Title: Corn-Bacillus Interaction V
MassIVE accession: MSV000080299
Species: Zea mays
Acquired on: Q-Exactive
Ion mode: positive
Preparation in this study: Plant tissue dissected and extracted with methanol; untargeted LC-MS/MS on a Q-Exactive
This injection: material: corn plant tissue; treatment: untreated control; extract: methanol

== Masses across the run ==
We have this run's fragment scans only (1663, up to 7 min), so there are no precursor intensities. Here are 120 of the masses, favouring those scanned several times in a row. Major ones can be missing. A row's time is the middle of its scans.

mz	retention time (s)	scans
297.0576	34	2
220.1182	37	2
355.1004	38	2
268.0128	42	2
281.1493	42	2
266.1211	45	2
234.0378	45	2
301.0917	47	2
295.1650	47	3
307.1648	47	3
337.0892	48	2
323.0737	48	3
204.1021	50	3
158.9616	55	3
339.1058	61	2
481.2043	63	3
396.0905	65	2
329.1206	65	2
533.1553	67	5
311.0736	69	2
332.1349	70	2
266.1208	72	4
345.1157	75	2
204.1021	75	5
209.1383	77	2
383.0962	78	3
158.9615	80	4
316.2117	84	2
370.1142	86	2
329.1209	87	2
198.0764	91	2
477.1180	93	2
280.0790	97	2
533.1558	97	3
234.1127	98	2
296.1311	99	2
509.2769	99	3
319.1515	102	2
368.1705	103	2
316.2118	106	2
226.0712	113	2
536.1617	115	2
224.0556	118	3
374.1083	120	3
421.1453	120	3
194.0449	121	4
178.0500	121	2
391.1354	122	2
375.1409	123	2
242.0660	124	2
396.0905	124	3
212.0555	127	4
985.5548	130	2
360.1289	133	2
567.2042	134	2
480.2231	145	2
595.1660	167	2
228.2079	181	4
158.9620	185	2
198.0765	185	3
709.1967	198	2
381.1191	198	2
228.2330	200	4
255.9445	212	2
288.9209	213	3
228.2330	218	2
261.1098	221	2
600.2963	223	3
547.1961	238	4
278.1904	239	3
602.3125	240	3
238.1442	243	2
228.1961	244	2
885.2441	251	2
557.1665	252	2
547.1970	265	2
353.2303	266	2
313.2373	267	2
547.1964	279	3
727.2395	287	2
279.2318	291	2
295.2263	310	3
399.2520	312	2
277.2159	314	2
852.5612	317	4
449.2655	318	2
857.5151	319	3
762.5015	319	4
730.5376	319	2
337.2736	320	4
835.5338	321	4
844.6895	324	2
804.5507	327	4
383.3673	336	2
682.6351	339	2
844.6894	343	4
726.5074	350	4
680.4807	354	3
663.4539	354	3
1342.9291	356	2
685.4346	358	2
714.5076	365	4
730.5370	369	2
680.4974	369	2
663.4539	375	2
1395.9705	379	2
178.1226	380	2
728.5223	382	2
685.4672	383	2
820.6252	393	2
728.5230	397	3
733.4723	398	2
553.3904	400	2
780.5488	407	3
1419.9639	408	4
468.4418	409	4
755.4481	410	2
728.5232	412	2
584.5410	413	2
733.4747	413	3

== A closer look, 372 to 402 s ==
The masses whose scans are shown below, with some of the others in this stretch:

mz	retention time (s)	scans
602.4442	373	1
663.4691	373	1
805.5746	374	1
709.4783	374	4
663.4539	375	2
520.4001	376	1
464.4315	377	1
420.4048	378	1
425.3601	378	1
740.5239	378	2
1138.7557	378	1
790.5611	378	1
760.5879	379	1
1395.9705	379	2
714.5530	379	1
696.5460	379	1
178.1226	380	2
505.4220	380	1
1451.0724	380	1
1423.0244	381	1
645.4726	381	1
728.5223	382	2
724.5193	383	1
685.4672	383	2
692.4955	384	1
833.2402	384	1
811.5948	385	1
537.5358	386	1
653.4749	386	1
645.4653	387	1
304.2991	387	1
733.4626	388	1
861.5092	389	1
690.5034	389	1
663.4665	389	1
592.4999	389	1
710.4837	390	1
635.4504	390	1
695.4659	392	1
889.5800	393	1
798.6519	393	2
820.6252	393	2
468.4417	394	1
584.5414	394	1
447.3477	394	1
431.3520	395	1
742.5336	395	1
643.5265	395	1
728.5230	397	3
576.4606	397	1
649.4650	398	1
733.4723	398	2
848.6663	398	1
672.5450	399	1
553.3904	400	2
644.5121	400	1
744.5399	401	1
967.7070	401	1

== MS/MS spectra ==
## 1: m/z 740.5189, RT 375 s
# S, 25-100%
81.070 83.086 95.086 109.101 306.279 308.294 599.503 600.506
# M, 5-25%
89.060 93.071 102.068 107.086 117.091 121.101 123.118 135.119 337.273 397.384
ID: Ion C41H75NO8P+, likely [M+H]+ of C41H74NO8P; structure open. (p = 0.96). Class: Glycerophospholipids.
Peaks: 81.070: C6H9+; 83.086: C6H11+; 93.071: C7H9+; 95.086: C7H11+; 107.086: C8H11+; 109.101: C8H13+; 117.091: C6H13O2+; 121.101: C9H13+; 306.279: C20H36NO+; 308.294: C20H38NO+; 337.273: C21H37O3+; 397.384: C29H49+; 599.503: C39H67O4+

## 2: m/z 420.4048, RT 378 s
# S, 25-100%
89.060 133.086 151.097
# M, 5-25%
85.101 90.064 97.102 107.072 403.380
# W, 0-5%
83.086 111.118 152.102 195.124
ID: Ion C24H54NO4+, likely [M+NH4]+ of C24H50O4; structure open. (p = 0.97). Class: Organooxygen compounds.
Possible structures for C24H50O4 [M+NH4]+ (probability): 2-[2-(2-octadecoxyethoxy)ethoxy]ethanol, CCCCCCCCCCCCCCCCCCOCCOCCOCCO (0.46); CC(C)CCCCCCCCCCCCCCCOCCOCCOCCO (in silico) (0.06); not listed (0.48)
Peaks: 83.086: C6H11+; 85.101: C6H13+; 97.102: C7H13+; 151.097: C6H15O4+

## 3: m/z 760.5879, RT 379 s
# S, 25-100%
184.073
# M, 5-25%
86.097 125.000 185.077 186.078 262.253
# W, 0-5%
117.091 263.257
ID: Lipid: PC 34:1 (C42H82NO8P, [M+H]+).
Peaks: 86.097: C5H12N+; 125.000: C2H6O4P+; 184.073: C5H15NO4P+; 262.253: C18H32N+

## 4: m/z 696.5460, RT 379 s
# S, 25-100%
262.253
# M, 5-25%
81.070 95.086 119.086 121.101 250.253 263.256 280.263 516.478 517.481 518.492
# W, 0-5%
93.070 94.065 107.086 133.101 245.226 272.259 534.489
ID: A weak lead: HexCer 34:3;O2, C40H73NO8, [M+H]+. (p = 0.55).
Peaks: 81.070: C6H9+; 93.070: C7H9+; 94.065: C6H8N+; 95.086: C7H11+; 119.086: C9H11+; 121.101: C9H13+; 245.226: C18H29+; 250.253: C17H32N+; 262.253: C18H32N+; 280.263: C18H34NO+; 516.478: C34H62NO2+; 518.492: C34H64NO2+

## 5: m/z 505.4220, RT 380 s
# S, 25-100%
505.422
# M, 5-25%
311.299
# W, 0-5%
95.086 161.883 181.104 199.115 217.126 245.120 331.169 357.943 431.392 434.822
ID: Best ion formula, uncertain: C30H58NaO4+. This ion alone may not settle the call.

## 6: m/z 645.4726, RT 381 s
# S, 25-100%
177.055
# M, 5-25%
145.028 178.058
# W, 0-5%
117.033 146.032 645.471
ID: Best ion formula, uncertain: C39H65O7+. (p = 0.87).
Peaks: 145.028: C9H5O2+; 177.055: C10H9O3+; 645.471: precursor

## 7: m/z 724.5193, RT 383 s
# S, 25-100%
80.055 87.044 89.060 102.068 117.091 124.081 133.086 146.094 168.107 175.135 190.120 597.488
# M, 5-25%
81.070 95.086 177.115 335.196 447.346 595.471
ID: Low-mass fragments fit 133.086 C6H13O3+, 117.091 C6H13O2+, 95.086 C7H11+, 89.060 C4H9O2+, 87.044 C4H7O2+, 81.070 C6H9+.

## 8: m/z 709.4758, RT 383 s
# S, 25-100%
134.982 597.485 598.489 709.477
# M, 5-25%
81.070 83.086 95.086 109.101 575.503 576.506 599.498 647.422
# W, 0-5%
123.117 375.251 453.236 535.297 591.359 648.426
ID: Ion C38H71NaO8P+, likely [M+Na]+ of C38H71O8P; structure open. (p = 0.97). Class: Glycerophospholipids.
Possible structures for C38H71O8P [M+Na]+ (probability): CCCCCC=CCC=CCCCCCCCC(=O)OC(COC(=O)CCCCCCCCCCCCCCC)COP(=O)(O)OC (0.21); CCCC=CCC=CCCCCCCCC(=O)OC(COC(=O)CCCCCCCCCCCCCCCCC)COP(=O)(O)OC (0.04); CCCCCC=CCC=CCCCCCCCCCC(=O)OC(COC(=O)CCCCCCCCCCCCC)COP(=O)(O)OC (0.03); CCCCCCC=CCC=CCCCCCCCC(=O)OC(COC(=O)CCCCCCCCCCCCCC)COP(=O)(O)OC (0.03); not listed (0.69)
Peaks: 81.070: C6H9+; 83.086: C6H11+; 95.086: C7H11+; 109.101: C8H13+; 123.117: C9H15+; 134.982: CH5NaO4P+; 375.251: C21H36NaO4+; 453.236: C22H39NaO6P+; 709.477: precursor

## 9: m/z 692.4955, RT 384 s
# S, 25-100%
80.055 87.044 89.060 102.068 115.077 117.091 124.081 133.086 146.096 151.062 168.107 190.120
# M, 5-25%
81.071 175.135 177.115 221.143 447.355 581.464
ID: Low-mass fragments fit 133.086 C6H13O3+, 117.091 C6H13O2+, 89.060 C4H9O2+, 87.044 C4H7O2+.

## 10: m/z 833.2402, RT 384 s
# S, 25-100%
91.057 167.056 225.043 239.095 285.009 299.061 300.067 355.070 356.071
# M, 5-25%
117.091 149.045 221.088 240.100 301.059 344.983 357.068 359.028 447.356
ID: Reads as siloxane background ion. (p = 0.95)

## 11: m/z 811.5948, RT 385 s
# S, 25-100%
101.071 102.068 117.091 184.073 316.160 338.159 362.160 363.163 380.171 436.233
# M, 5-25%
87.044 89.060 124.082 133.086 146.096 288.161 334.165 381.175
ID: Low-mass fragments fit 133.086 C6H13O3+, 117.091 C6H13O2+, 101.071 C4H9N2O+, 89.060 C4H9O2+, 87.044 C4H7O2+.

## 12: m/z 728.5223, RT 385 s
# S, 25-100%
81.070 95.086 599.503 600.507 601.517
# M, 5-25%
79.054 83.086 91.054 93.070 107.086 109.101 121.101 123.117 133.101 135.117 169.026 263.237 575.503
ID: [M+NH4]+ of C40H71O8P; probably CCCCCC=CCC=CCCCCCCCC(=O)OCC(COP(=O)(O)OC)OC(=O)CCCCCCCC=CCC=CCCCCC or a near isomer. (p = 0.72).
Peaks: 79.054: C6H7+; 81.070: C6H9+; 83.086: C6H11+; 91.054: C7H7+; 93.070: C7H9+; 95.086: C7H11+; 107.086: C8H11+; 109.101: C8H13+; 121.101: C9H13+; 123.117: C9H15+; 133.101: C10H13+; 135.117: C10H15+; 169.026: C4H10O5P+; 263.237: C18H31O+; 575.503: C37H67O4+; 599.503: C39H67O4+; 601.517: C39H69O4+

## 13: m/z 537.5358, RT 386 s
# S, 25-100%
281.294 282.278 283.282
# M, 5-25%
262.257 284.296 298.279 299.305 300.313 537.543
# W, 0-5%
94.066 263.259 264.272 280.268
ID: Composition C34H69N2O2+; not identified further.

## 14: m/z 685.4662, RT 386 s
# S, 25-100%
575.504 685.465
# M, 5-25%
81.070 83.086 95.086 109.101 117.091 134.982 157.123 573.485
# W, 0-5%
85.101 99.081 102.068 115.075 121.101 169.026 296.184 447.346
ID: Best ion formula, uncertain: C41H65O8+. This ion alone may not settle the call. (p = 0.74).
Peaks: 81.070: C6H9+; 83.086: C6H11+; 85.101: C6H13+; 95.086: C7H11+; 99.081: C6H11O+; 109.101: C8H13+; 115.075: C6H11O2+; 117.091: C6H13O2+; 121.101: C9H13+; 157.123: C9H17O2+; 447.346: C28H47O4+; 685.465: precursor

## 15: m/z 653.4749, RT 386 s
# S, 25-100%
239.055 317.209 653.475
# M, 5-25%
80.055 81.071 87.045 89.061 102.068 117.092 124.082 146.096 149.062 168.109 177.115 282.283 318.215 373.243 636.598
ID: Best ion formula, uncertain: C39H66NaO6+. A better scan would help confirm this.

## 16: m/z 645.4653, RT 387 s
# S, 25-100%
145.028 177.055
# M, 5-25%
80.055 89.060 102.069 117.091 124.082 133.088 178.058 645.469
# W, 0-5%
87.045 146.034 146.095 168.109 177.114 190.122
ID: Low-mass fragments fit 117.091 C6H13O2+, 89.060 C4H9O2+.

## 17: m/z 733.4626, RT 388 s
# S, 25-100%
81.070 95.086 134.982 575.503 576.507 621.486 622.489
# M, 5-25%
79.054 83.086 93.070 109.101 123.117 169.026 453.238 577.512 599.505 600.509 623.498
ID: Low-mass fragments fit 123.117 C9H15+, 109.101 C8H13+, 95.086 C7H11+, 93.070 C7H9+, 83.086 C6H11+, 81.070 C6H9+, 79.054 C6H7+.

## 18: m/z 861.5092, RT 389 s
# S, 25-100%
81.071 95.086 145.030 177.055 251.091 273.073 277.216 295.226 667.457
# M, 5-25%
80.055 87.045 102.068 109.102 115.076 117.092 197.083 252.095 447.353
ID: Low-mass fragments fit 117.092 C6H13O2+, 87.045 C4H7O2+, 81.071 C6H9+.

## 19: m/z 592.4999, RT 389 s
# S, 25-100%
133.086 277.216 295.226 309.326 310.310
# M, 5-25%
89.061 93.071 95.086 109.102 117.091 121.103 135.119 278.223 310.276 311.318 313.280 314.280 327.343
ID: Low-mass fragments fit 133.086 C6H13O3+, 117.091 C6H13O2+.

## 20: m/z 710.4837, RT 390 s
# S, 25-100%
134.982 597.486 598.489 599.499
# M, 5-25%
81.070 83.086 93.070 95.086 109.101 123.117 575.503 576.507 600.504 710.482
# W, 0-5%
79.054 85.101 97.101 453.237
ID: Tentatively CCCCCC=CCC=CCCCCCCCCCCCC(=O)OC(COC(=O)CCCCCCCCCCC)COP(=O)(O)OC or a related isomer (C38H71O8P, [M+Na]+). (p = 0.52) Class: Glycerophospholipids. The selected precursor is its M+1 isotope peak.

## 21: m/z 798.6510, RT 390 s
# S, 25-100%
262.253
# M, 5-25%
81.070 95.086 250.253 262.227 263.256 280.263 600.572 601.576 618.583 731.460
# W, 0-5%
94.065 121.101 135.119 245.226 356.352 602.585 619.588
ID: A weak lead: HexCer 40:2;O3, C46H87NO9, [M+H]+. (p = 0.51).
Peaks: 81.070: C6H9+; 94.065: C6H8N+; 95.086: C7H11+; 121.101: C9H13+; 250.253: C17H32N+; 262.253: C18H32N+; 280.263: C18H34NO+; 600.572: C40H74NO2+; 601.576: C37H77O5+; 602.585: C40H76NO2+; 618.583: C40H76NO3+

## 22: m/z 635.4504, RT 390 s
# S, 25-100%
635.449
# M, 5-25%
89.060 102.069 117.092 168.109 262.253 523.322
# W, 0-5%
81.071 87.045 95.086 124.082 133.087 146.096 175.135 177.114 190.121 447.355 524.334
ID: Best ion formula, uncertain: C35H64NaO8+. A better scan would help confirm this.

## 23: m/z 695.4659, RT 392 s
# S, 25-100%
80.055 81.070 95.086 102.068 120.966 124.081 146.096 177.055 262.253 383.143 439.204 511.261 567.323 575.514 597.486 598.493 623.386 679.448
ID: Best ion formula, uncertain: C37H69NaO8P+. A better scan would help confirm this. Some main peaks are unassigned, so the spectrum may be mixed.

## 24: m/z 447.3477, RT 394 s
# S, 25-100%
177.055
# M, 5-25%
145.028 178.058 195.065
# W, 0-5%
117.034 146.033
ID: Composition C28H47O4+; not identified further. (p = 0.99). Class: Cinnamic acids and derivatives.
Peaks: 145.028: C9H5O2+; 177.055: C10H9O3+; 195.065: C10H11O4+

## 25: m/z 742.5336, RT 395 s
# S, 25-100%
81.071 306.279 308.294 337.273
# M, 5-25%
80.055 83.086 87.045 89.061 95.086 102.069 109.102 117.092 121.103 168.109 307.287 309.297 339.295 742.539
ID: Low-mass fragments fit 95.086 C7H11+, 83.086 C6H11+.

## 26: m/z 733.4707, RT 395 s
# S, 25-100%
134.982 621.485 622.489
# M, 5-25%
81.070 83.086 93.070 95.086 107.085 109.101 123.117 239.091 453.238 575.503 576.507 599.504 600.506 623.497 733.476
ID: Low-mass fragments fit 123.117 C9H15+, 109.101 C8H13+, 107.085 C8H11+, 95.086 C7H11+, 93.070 C7H9+, 83.086 C6H11+, 81.070 C6H9+.

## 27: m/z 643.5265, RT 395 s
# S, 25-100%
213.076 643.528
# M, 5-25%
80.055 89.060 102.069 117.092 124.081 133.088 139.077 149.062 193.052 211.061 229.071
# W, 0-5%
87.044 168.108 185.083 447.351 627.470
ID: Low-mass fragments fit 89.060 C4H9O2+, 87.044 C4H7O2+.

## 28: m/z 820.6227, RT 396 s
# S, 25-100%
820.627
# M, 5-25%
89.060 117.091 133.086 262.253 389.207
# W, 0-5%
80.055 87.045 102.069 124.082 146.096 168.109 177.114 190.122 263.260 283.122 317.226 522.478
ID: Low-mass fragments fit 146.096 C10H12N+, 133.086 C6H13O3+, 117.091 C6H13O2+, 89.060 C4H9O2+.

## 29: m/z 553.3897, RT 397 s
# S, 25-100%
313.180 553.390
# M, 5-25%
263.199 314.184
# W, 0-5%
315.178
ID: Ion C30H58NaO5S+, likely [M+Na]+ of C30H58O5S; structure open. (p = 0.71).
Possible structures for C30H58O5S [M+Na]+ (probability): Didodecyl 3,3'-sulphinylbispropionate, CCCCCCCCCCCCOC(=O)CC[S+]([O-])CCC(=O)OCCCCCCCCCCCC (0.37); not listed (0.63)
Peaks: 263.199: C15H28NaO2+; 313.180: C15H30NaO3S+; 553.390: precursor

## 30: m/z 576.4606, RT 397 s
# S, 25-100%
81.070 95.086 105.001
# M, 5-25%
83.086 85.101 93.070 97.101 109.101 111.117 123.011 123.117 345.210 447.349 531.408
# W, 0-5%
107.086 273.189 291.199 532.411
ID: Low-mass fragments fit 123.117 C9H15+, 111.117 C8H15+, 109.101 C8H13+, 97.101 C7H13+, 95.086 C7H11+, 93.070 C7H9+, 85.101 C6H13+, 83.086 C6H11+, 81.070 C6H9+.

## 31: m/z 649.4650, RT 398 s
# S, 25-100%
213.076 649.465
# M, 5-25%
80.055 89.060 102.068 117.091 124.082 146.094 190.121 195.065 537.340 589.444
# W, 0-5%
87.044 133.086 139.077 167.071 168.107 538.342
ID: Ion C36H66NaO8+, likely [M+Na]+ of C36H66O8; structure open. A better scan would help confirm this. (p = 0.84).
Peaks: 87.044: C4H7O2+; 117.091: C6H13O2+; 167.071: C9H11O3+; 195.065: C10H11O4+; 213.076: C10H13O5+; 537.340: C28H50NaO8+; 589.444: C34H62NaO6+; 649.465: precursor

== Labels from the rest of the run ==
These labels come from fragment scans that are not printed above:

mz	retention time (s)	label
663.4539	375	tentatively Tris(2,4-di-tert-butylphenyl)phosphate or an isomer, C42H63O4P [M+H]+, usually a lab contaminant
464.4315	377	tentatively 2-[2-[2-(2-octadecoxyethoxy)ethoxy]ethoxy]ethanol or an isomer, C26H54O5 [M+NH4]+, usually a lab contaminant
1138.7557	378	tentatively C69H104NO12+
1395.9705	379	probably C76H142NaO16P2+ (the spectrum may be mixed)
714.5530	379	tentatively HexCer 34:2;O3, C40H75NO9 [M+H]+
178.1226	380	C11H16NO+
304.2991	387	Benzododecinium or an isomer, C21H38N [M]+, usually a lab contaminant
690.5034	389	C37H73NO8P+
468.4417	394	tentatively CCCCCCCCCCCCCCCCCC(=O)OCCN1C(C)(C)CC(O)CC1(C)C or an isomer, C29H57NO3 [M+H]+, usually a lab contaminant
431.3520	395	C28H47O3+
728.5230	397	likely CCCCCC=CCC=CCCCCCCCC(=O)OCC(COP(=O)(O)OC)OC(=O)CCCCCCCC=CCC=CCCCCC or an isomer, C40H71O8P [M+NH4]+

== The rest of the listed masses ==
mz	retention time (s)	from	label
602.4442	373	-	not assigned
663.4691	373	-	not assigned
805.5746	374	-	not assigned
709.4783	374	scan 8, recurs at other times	probably C38H71O8P [M+Na]+ (perhaps background, or a peak's tail)
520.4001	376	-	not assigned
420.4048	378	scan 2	probably C24H50O4 [M+NH4]+
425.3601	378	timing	probably [M+Na]+ of the molecule that gives 420.4048 (C24H50O4)
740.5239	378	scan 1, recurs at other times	probably C41H74NO8P [M+H]+ (perhaps background, or a peak's tail)
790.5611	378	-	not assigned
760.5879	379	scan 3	PC 34:1, C42H82NO8P [M+H]+
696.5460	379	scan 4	tentatively HexCer 34:3;O2, C40H73NO8 [M+H]+
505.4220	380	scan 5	tentatively C30H58NaO4+
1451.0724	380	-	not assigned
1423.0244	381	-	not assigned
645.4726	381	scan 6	tentatively C39H65O7+
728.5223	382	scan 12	likely CCCCCC=CCC=CCCCCCCCC(=O)OCC(COP(=O)(O)OC)OC(=O)CCCCCCCC=CCC=CCCCCC or an isomer, C40H71O8P [M+NH4]+
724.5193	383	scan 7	not assigned
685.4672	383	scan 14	tentatively C41H65O8+
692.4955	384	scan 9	not assigned
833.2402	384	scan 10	probably a siloxane background ion
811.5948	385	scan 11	not assigned
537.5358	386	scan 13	probably C34H69N2O2+
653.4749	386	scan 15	tentatively C39H66NaO6+
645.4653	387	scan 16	not assigned
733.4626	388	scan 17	not assigned
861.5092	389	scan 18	not assigned
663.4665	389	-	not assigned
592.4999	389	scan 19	not assigned
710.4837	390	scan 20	perhaps an isotope peak of C38H71NaO8P+
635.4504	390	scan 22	tentatively C35H64NaO8+
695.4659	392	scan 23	tentatively C37H69NaO8P+ (the spectrum may be mixed)
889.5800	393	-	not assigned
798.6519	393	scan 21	tentatively HexCer 40:2;O3, C46H87NO9 [M+H]+
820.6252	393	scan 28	not assigned
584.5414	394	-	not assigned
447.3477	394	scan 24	C28H47O4+
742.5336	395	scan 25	not assigned
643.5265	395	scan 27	not assigned
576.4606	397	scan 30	not assigned
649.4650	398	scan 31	probably C36H66O8 [M+Na]+
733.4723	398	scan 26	not assigned
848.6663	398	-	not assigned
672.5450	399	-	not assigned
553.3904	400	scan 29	probably C30H58O5S [M+Na]+
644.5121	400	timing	probably [M+NH4]+ of the molecule that gives 649.4650 (C36H66O8)
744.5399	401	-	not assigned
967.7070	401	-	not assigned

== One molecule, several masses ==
- At 378 s, 2 masses probably come from one molecule, C24H50O4: 420.4048 [M+NH4]+ and 425.3601 [M+Na]+.
- At 398 s, 2 masses probably come from one molecule, C36H66O8: 649.4650 [M+Na]+ and 644.5121 [M+NH4]+.